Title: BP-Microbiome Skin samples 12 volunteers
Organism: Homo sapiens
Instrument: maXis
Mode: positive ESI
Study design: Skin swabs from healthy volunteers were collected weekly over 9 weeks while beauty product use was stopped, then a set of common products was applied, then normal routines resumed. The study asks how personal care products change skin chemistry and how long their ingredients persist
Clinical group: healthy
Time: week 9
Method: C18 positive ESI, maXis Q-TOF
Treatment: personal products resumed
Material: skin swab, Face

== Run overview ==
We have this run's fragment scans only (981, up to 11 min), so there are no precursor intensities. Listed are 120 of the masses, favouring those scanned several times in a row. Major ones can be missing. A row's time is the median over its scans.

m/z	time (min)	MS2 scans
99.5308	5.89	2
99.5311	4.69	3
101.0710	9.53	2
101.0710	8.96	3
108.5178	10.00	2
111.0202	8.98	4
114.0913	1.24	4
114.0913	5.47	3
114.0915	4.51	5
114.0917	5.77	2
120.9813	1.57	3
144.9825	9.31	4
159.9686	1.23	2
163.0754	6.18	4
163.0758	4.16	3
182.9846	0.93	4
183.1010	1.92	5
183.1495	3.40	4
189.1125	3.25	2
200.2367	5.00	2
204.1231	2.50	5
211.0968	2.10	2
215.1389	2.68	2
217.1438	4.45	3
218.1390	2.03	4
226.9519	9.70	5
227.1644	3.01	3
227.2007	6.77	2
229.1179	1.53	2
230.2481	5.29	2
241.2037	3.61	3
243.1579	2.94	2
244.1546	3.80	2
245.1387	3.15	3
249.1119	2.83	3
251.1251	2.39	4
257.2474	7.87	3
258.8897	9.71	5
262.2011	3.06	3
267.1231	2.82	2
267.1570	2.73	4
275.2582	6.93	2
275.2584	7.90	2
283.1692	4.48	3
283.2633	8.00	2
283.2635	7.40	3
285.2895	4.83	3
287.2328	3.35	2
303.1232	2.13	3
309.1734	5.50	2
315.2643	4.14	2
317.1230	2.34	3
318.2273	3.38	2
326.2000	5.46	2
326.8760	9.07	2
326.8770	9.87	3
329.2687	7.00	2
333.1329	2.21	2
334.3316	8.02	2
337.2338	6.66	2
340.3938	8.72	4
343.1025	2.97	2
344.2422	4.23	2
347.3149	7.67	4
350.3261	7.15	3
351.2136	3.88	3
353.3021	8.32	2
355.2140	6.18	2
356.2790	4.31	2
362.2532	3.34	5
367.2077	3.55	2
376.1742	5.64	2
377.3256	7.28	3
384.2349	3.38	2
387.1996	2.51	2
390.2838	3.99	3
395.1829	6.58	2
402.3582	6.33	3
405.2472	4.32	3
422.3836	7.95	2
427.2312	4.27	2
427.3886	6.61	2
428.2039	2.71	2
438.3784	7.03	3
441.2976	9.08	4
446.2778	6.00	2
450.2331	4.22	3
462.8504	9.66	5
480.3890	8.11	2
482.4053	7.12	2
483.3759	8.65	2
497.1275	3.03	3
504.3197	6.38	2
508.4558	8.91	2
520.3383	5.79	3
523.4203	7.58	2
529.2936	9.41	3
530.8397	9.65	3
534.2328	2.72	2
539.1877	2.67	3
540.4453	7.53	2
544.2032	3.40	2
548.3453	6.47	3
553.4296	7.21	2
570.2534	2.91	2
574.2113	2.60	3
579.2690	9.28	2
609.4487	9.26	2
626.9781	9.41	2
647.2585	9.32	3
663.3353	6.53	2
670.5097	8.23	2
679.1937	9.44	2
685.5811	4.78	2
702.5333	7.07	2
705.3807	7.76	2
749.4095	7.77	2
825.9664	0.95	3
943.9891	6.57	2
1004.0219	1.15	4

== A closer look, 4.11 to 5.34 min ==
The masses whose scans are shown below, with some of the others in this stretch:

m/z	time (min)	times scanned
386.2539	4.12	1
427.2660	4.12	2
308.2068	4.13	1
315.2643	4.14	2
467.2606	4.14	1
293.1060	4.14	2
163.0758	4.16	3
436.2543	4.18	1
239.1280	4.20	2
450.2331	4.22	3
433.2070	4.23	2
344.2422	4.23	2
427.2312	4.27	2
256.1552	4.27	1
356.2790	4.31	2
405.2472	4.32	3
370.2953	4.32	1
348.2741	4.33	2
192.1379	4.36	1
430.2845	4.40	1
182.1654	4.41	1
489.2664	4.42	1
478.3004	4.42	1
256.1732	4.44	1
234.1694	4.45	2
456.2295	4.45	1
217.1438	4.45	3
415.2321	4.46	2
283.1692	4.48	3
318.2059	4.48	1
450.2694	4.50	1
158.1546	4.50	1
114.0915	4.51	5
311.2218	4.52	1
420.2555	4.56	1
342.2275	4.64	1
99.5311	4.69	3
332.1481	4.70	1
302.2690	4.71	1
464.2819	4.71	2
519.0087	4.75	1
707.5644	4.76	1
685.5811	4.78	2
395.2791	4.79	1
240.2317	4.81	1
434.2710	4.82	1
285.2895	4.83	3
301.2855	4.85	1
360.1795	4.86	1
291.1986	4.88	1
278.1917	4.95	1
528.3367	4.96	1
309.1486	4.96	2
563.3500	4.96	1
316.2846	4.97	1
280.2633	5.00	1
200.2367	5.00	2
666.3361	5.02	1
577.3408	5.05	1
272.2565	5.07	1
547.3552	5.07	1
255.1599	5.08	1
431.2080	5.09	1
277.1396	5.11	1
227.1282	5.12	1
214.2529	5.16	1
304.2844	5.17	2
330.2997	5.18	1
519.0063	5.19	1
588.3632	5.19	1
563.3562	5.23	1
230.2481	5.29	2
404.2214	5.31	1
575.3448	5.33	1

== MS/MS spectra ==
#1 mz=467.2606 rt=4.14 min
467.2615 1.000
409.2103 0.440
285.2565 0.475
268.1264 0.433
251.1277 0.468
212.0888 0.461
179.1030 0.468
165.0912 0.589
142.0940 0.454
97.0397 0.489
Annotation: Ion formula probably C20H39N2O10+. This ion alone may not settle the call.

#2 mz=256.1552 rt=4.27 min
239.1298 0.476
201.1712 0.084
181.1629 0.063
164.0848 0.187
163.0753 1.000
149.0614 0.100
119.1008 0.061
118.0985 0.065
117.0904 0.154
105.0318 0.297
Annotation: Ion formula probably C13H22NO4+. A better scan would help confirm this.
Fragment ions:
- m/z 117.0904 C6H13O2+
- m/z 163.0753 C10H11O2+

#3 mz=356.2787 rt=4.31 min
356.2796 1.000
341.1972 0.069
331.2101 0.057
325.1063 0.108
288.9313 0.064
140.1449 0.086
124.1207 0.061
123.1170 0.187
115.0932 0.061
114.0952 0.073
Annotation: Ion formula probably C20H38NO4+.

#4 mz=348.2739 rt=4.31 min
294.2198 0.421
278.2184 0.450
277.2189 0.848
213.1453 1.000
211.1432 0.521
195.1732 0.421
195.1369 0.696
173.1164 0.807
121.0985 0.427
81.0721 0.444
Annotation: Ion formula probably C18H38NO5+. Some main peaks are unassigned, so the spectrum may be mixed.

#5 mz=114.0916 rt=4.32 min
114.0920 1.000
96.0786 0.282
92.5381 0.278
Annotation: Ion formula C6H12NO+; adduct and structure open. A better scan would help confirm this.

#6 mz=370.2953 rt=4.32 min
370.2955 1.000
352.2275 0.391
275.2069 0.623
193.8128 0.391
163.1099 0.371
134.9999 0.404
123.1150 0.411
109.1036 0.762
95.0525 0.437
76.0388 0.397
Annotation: Ion formula probably C21H40NO4+. The call may need more than this one scan. Some main peaks are unassigned, so the spectrum may be mixed.

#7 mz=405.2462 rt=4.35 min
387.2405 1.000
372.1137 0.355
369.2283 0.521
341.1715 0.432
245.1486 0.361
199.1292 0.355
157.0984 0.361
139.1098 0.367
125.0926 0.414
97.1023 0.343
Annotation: Ion formula probably C21H35F2O5+. A better scan would help confirm this. Some main peaks are unassigned, so the spectrum may be mixed.

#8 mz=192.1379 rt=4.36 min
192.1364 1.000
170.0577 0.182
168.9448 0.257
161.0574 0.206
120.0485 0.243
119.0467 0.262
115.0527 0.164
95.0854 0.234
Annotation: Ion formula C12H18NO+; adduct and structure open. A better scan would help confirm this.

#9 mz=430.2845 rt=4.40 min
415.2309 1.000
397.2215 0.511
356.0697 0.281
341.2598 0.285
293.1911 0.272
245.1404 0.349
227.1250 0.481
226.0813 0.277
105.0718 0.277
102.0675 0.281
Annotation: Not annotated.

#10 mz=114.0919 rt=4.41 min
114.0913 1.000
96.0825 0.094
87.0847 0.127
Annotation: Ion formula C6H12NO+; adduct and structure open. A better scan would help confirm this.

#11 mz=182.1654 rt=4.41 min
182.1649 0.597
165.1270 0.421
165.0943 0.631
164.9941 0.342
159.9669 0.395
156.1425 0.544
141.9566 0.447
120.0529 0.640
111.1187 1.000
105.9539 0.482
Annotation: Ion formula probably C10H20N3+. A better scan would help confirm this. Some main peaks are unassigned, so the spectrum may be mixed.

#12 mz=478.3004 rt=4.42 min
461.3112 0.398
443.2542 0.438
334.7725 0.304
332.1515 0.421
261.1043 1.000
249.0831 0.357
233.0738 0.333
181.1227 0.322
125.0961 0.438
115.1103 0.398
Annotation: Ion formula probably C23H44NO9+. The call may need more than this one scan.

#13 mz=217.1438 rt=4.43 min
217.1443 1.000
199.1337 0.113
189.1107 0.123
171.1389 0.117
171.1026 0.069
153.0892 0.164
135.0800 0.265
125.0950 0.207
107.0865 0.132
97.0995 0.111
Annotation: C11H21O4+; most likely C11H20O4 as [M+H]+. No structure assigned.
Ranked candidates for C11H20O4 [M+H]+:
- azelaic acid monoethyl ester, CCOC(=O)CCCCCCCC(=O)O (0.45)
- other (0.55)
Fragment ions:
- m/z 107.0865 C8H11+
- m/z 125.0950 C8H13O+ (loss of C3H8O3)
- m/z 135.0800 C9H11O+
- m/z 171.1026 C9H15O3+ (loss of C2H6O)
- m/z 171.1389 C10H19O2+ (loss of CH2O2)
- m/z 189.1107 C9H17O4+ (loss of C2H4)
- m/z 199.1337 C11H19O3+ (loss of H2O)
- m/z 217.1443 precursor

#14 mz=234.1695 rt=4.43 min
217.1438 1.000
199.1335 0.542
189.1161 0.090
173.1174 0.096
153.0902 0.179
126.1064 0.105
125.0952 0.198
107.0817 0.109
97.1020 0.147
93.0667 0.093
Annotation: Appears at about the same time as scan 13, and the two masses fit one molecule, C11H20O4, as [M+H]+ there and [M+NH4]+ here. Tentatively azelaic acid monoethyl ester, CCOC(=O)CCCCCCCC(=O)O (C11H20O4, [M+NH4]+).
Ranked candidates for C11H20O4 [M+NH4]+:
- azelaic acid monoethyl ester, CCOC(=O)CCCCCCCC(=O)O (0.59)
- other (0.41)
Fragment ions:
- m/z 97.1020 C7H13+
- m/z 125.0952 C8H13O+
- m/z 153.0902 C9H13O2+
- m/z 173.1174 C9H17O3+ (loss of C2H7NO)
- m/z 199.1335 C11H19O3+ (loss of H2O + NH3)
- m/z 217.1438 C11H21O4+ (loss of NH3)

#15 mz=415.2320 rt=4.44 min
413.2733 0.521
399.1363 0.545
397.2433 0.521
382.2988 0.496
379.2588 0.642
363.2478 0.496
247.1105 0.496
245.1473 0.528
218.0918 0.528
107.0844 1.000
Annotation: Unassigned.

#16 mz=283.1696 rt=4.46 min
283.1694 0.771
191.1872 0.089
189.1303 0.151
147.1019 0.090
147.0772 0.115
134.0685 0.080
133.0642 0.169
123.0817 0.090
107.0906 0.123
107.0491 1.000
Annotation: C19H23O2+; most likely C19H22O2 as [M+H]+. No structure assigned.
Fragment ions:
- m/z 107.0491 C7H7O+
- m/z 123.0817 C8H11O+
- m/z 133.0642 C9H9O+
- m/z 283.1694 precursor

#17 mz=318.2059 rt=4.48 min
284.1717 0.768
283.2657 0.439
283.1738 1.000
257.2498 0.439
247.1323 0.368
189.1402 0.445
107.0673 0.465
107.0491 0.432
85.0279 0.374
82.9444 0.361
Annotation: Ion formula probably C19H28NO3+. A better scan would help confirm this. Some main peaks are unassigned, so the spectrum may be mixed.

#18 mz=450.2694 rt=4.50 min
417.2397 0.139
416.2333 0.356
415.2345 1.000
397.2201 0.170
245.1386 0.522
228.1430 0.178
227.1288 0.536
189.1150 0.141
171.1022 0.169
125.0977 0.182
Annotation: Ion formula probably C21H40NO9+.
Fragment ions:
- m/z 171.1022 C9H15O3+
- m/z 227.1288 C12H19O4+
- m/z 245.1386 C12H21O5+
- m/z 397.2201 C21H33O7+ (loss of 2 H2O + NH3)
- m/z 415.2345 C21H35O8+ (loss of H2O + NH3)

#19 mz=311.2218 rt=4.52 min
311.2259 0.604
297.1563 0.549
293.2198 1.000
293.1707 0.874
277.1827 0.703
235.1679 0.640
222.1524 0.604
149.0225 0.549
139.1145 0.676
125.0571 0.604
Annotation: No annotation.

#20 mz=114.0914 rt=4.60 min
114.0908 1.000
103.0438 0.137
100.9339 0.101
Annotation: Ion formula probably C6H12NO+. A better scan would help confirm this.

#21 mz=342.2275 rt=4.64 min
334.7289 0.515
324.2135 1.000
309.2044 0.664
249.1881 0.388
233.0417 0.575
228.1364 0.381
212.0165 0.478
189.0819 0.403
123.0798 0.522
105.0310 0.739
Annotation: Ion formula probably C18H32NO5+. Some main peaks are unassigned, so the spectrum may be mixed.

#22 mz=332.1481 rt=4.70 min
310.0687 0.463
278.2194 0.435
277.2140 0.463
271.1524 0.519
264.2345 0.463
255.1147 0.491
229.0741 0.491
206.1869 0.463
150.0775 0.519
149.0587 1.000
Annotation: Ion formula probably C18H22NO5+. A better scan would help confirm this. Some main peaks are unassigned, so the spectrum may be mixed.

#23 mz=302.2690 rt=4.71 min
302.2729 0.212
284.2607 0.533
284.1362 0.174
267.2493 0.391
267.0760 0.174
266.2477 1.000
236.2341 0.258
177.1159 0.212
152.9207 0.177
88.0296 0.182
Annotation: Ion formula probably C17H36NO3+. Some main peaks are unassigned, so the spectrum may be mixed.

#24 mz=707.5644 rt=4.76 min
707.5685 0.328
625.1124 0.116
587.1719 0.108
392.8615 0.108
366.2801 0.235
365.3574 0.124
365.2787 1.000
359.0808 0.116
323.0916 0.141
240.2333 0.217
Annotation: Ion formula C38H76N4NaO6+; adduct and structure open. A better scan would help confirm this.
Fragment ions:
- m/z 240.2333 C15H30NO+
- m/z 707.5685 precursor

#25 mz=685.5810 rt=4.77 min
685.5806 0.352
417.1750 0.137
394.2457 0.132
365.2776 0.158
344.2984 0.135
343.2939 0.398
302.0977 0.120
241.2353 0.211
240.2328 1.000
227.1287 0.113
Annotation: Likely Lauramidopropyl betaine, CCCCCCCCCCCC(=O)NCCC[N+](C)(C)CC(=O)[O-] or a close isomer (C19H38N2O3, [2M+H]+). This ion alone may not settle the call.
Fragment ions:
- m/z 240.2328 C15H30NO+
- m/z 343.2939 C19H39N2O3+
- m/z 685.5806 precursor

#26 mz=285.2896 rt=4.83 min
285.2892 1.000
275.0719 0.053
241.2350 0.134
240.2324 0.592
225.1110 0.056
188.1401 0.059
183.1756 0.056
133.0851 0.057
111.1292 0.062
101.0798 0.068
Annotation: C17H37N2O+; most likely C17H36N2O as [M+H]+. No structure assigned. A better scan would help confirm this.
Ranked candidates for C17H36N2O [M+H]+:
- N-[3-(Dimethylamino)propyl]dodecanamide, CCCCCCCCCCCC(=O)NCCCN(C)C (0.15)
- other (0.85)
Fragment ions:
- m/z 183.1756 C12H23O+
- m/z 240.2324 C15H30NO+ (loss of C2H7N)
- m/z 285.2892 precursor

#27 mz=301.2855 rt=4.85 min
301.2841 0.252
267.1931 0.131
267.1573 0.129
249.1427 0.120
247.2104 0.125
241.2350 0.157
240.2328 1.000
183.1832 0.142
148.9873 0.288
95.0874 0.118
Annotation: C17H37N2O2+; most likely C17H36N2O2 as [M+H]+. No structure assigned.

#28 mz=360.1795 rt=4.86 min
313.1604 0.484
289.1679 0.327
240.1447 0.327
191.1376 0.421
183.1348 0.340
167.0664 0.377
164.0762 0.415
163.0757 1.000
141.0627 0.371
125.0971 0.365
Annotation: Low-mass fragments fit 125.0971 C8H13O+.

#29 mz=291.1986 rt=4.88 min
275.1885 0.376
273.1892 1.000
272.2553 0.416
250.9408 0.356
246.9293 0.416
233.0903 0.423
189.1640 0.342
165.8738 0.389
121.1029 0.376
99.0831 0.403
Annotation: Losses from the precursor: H2O to 273.1892.

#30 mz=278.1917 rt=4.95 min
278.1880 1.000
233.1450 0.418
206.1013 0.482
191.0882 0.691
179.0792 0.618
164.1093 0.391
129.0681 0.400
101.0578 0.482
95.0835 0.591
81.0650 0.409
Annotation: Ion formula probably C20H24N+. A better scan would help confirm this. Some main peaks are unassigned, so the spectrum may be mixed.

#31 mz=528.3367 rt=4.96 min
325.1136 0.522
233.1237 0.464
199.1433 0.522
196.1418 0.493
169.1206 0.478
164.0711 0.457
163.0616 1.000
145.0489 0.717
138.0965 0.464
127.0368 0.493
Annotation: Ion formula probably C24H50NO11+. A better scan would help confirm this. Some main peaks are unassigned, so the spectrum may be mixed.

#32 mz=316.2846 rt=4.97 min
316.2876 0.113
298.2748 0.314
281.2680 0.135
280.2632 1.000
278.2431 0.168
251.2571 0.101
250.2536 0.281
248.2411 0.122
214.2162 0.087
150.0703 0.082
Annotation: Ion formula probably C18H38NO3+.
Fragment ions:
- m/z 214.2162 C13H28NO+
- m/z 250.2536 C17H32N+
- m/z 280.2632 C18H34NO+ (loss of 2 H2O)
- m/z 298.2748 C18H36NO2+ (loss of H2O)
- m/z 316.2876 precursor

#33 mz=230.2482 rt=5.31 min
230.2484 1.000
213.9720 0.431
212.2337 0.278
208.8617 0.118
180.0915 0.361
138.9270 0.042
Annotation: Ion formula probably C14H32NO+.

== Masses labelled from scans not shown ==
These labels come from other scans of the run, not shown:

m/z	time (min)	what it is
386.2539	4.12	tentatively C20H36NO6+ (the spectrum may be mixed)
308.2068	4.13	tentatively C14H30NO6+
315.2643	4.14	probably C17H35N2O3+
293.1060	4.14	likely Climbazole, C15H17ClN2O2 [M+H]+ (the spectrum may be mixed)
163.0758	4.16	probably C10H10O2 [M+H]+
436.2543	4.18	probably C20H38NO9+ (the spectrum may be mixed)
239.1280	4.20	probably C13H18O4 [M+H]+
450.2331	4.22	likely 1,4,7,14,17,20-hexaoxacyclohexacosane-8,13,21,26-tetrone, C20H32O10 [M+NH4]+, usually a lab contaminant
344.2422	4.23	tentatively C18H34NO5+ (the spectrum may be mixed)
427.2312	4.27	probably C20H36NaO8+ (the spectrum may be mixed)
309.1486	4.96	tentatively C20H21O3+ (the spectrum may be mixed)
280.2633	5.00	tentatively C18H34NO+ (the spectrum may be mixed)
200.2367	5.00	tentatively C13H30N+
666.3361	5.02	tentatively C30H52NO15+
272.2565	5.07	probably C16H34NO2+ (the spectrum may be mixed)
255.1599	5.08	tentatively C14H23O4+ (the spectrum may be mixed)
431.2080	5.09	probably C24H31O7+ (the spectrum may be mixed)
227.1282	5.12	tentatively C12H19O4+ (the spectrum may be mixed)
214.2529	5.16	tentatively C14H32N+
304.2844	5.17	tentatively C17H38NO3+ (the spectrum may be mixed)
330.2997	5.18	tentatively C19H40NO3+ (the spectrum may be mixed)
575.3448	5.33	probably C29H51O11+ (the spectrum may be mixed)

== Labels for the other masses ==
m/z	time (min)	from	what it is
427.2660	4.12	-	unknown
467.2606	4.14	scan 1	tentatively C20H39N2O10+
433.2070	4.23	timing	probably [M+H]+ of the molecule that gives 450.2331 (C20H32O10), usually a lab contaminant
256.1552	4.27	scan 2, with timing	probably [M+NH4]+ of the molecule that gives 239.1280 (C13H18O4)
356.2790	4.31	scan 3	tentatively C20H38NO4+
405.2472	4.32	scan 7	tentatively C21H35F2O5+ (the spectrum may be mixed)
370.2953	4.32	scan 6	tentatively C21H40NO4+ (the spectrum may be mixed)
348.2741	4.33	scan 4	tentatively C18H38NO5+ (the spectrum may be mixed)
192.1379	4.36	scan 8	probably C12H18NO+
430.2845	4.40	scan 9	unknown
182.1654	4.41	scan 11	tentatively C10H20N3+ (the spectrum may be mixed)
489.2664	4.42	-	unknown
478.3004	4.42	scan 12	tentatively C23H44NO9+
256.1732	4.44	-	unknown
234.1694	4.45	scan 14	tentatively azelaic acid monoethyl ester, C11H20O4 [M+NH4]+
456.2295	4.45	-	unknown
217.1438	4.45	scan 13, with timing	probably [M+H]+ of the molecule that gives 234.1694 (tentatively azelaic acid monoethyl ester)
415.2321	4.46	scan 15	unknown
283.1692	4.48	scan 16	probably C19H22O2 [M+H]+
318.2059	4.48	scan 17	tentatively C19H28NO3+ (the spectrum may be mixed)
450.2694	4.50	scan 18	tentatively C21H40NO9+
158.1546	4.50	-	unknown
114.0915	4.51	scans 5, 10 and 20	probably C6H12NO+
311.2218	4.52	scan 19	unknown
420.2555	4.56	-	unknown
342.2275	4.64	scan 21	tentatively C18H32NO5+ (the spectrum may be mixed)
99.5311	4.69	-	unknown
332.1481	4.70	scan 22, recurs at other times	tentatively C18H22NO5+ (the spectrum may be mixed) (perhaps background, or a peak's tail)
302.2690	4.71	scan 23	tentatively C17H36NO3+ (the spectrum may be mixed)
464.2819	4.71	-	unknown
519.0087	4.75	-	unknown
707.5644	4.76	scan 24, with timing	probably [2M+Na]+ of the molecule that gives 685.5811 (likely Lauramidopropyl betaine or an isomer), usually a lab contaminant
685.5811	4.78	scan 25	likely Lauramidopropyl betaine or an isomer, C19H38N2O3 [2M+H]+, usually a lab contaminant
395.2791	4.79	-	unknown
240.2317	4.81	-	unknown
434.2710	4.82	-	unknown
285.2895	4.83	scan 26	probably C17H36N2O [M+H]+
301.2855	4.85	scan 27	probably C17H36N2O2 [M+H]+
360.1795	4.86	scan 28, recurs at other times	unknown (perhaps background, or a peak's tail)
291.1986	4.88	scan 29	unknown
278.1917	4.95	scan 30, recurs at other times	tentatively C20H24N+ (the spectrum may be mixed) (perhaps background, or a peak's tail)
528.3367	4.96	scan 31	tentatively C24H50NO11+ (the spectrum may be mixed)
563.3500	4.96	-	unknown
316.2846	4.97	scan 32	tentatively C18H38NO3+
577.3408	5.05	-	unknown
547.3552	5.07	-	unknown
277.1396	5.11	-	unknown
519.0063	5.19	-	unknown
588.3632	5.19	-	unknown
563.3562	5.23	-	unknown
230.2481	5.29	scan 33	tentatively C14H32NO+
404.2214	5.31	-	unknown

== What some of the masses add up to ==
- At 4.20 min, 2 masses probably come from one molecule, C13H18O4: 239.1280 [M+H]+ and 256.1552 [M+NH4]+.
- At 4.22 min, 2 masses probably come from one molecule, likely 1,4,7,14,17,20-hexaoxacyclohexacosane-8,13,21,26-tetrone (C20H32O10), usually a lab contaminant: 450.2331 [M+NH4]+ and 433.2070 [M+H]+.
- At 4.45 min, 2 masses probably come from one molecule, tentatively azelaic acid monoethyl ester (C11H20O4): 234.1694 [M+NH4]+ and 217.1438 [M+H]+.
- At 4.78 min, 2 masses probably come from one molecule, likely Lauramidopropyl betaine or an isomer (C19H38N2O3), usually a lab contaminant: 685.5811 [2M+H]+ and 707.5644 [2M+Na]+.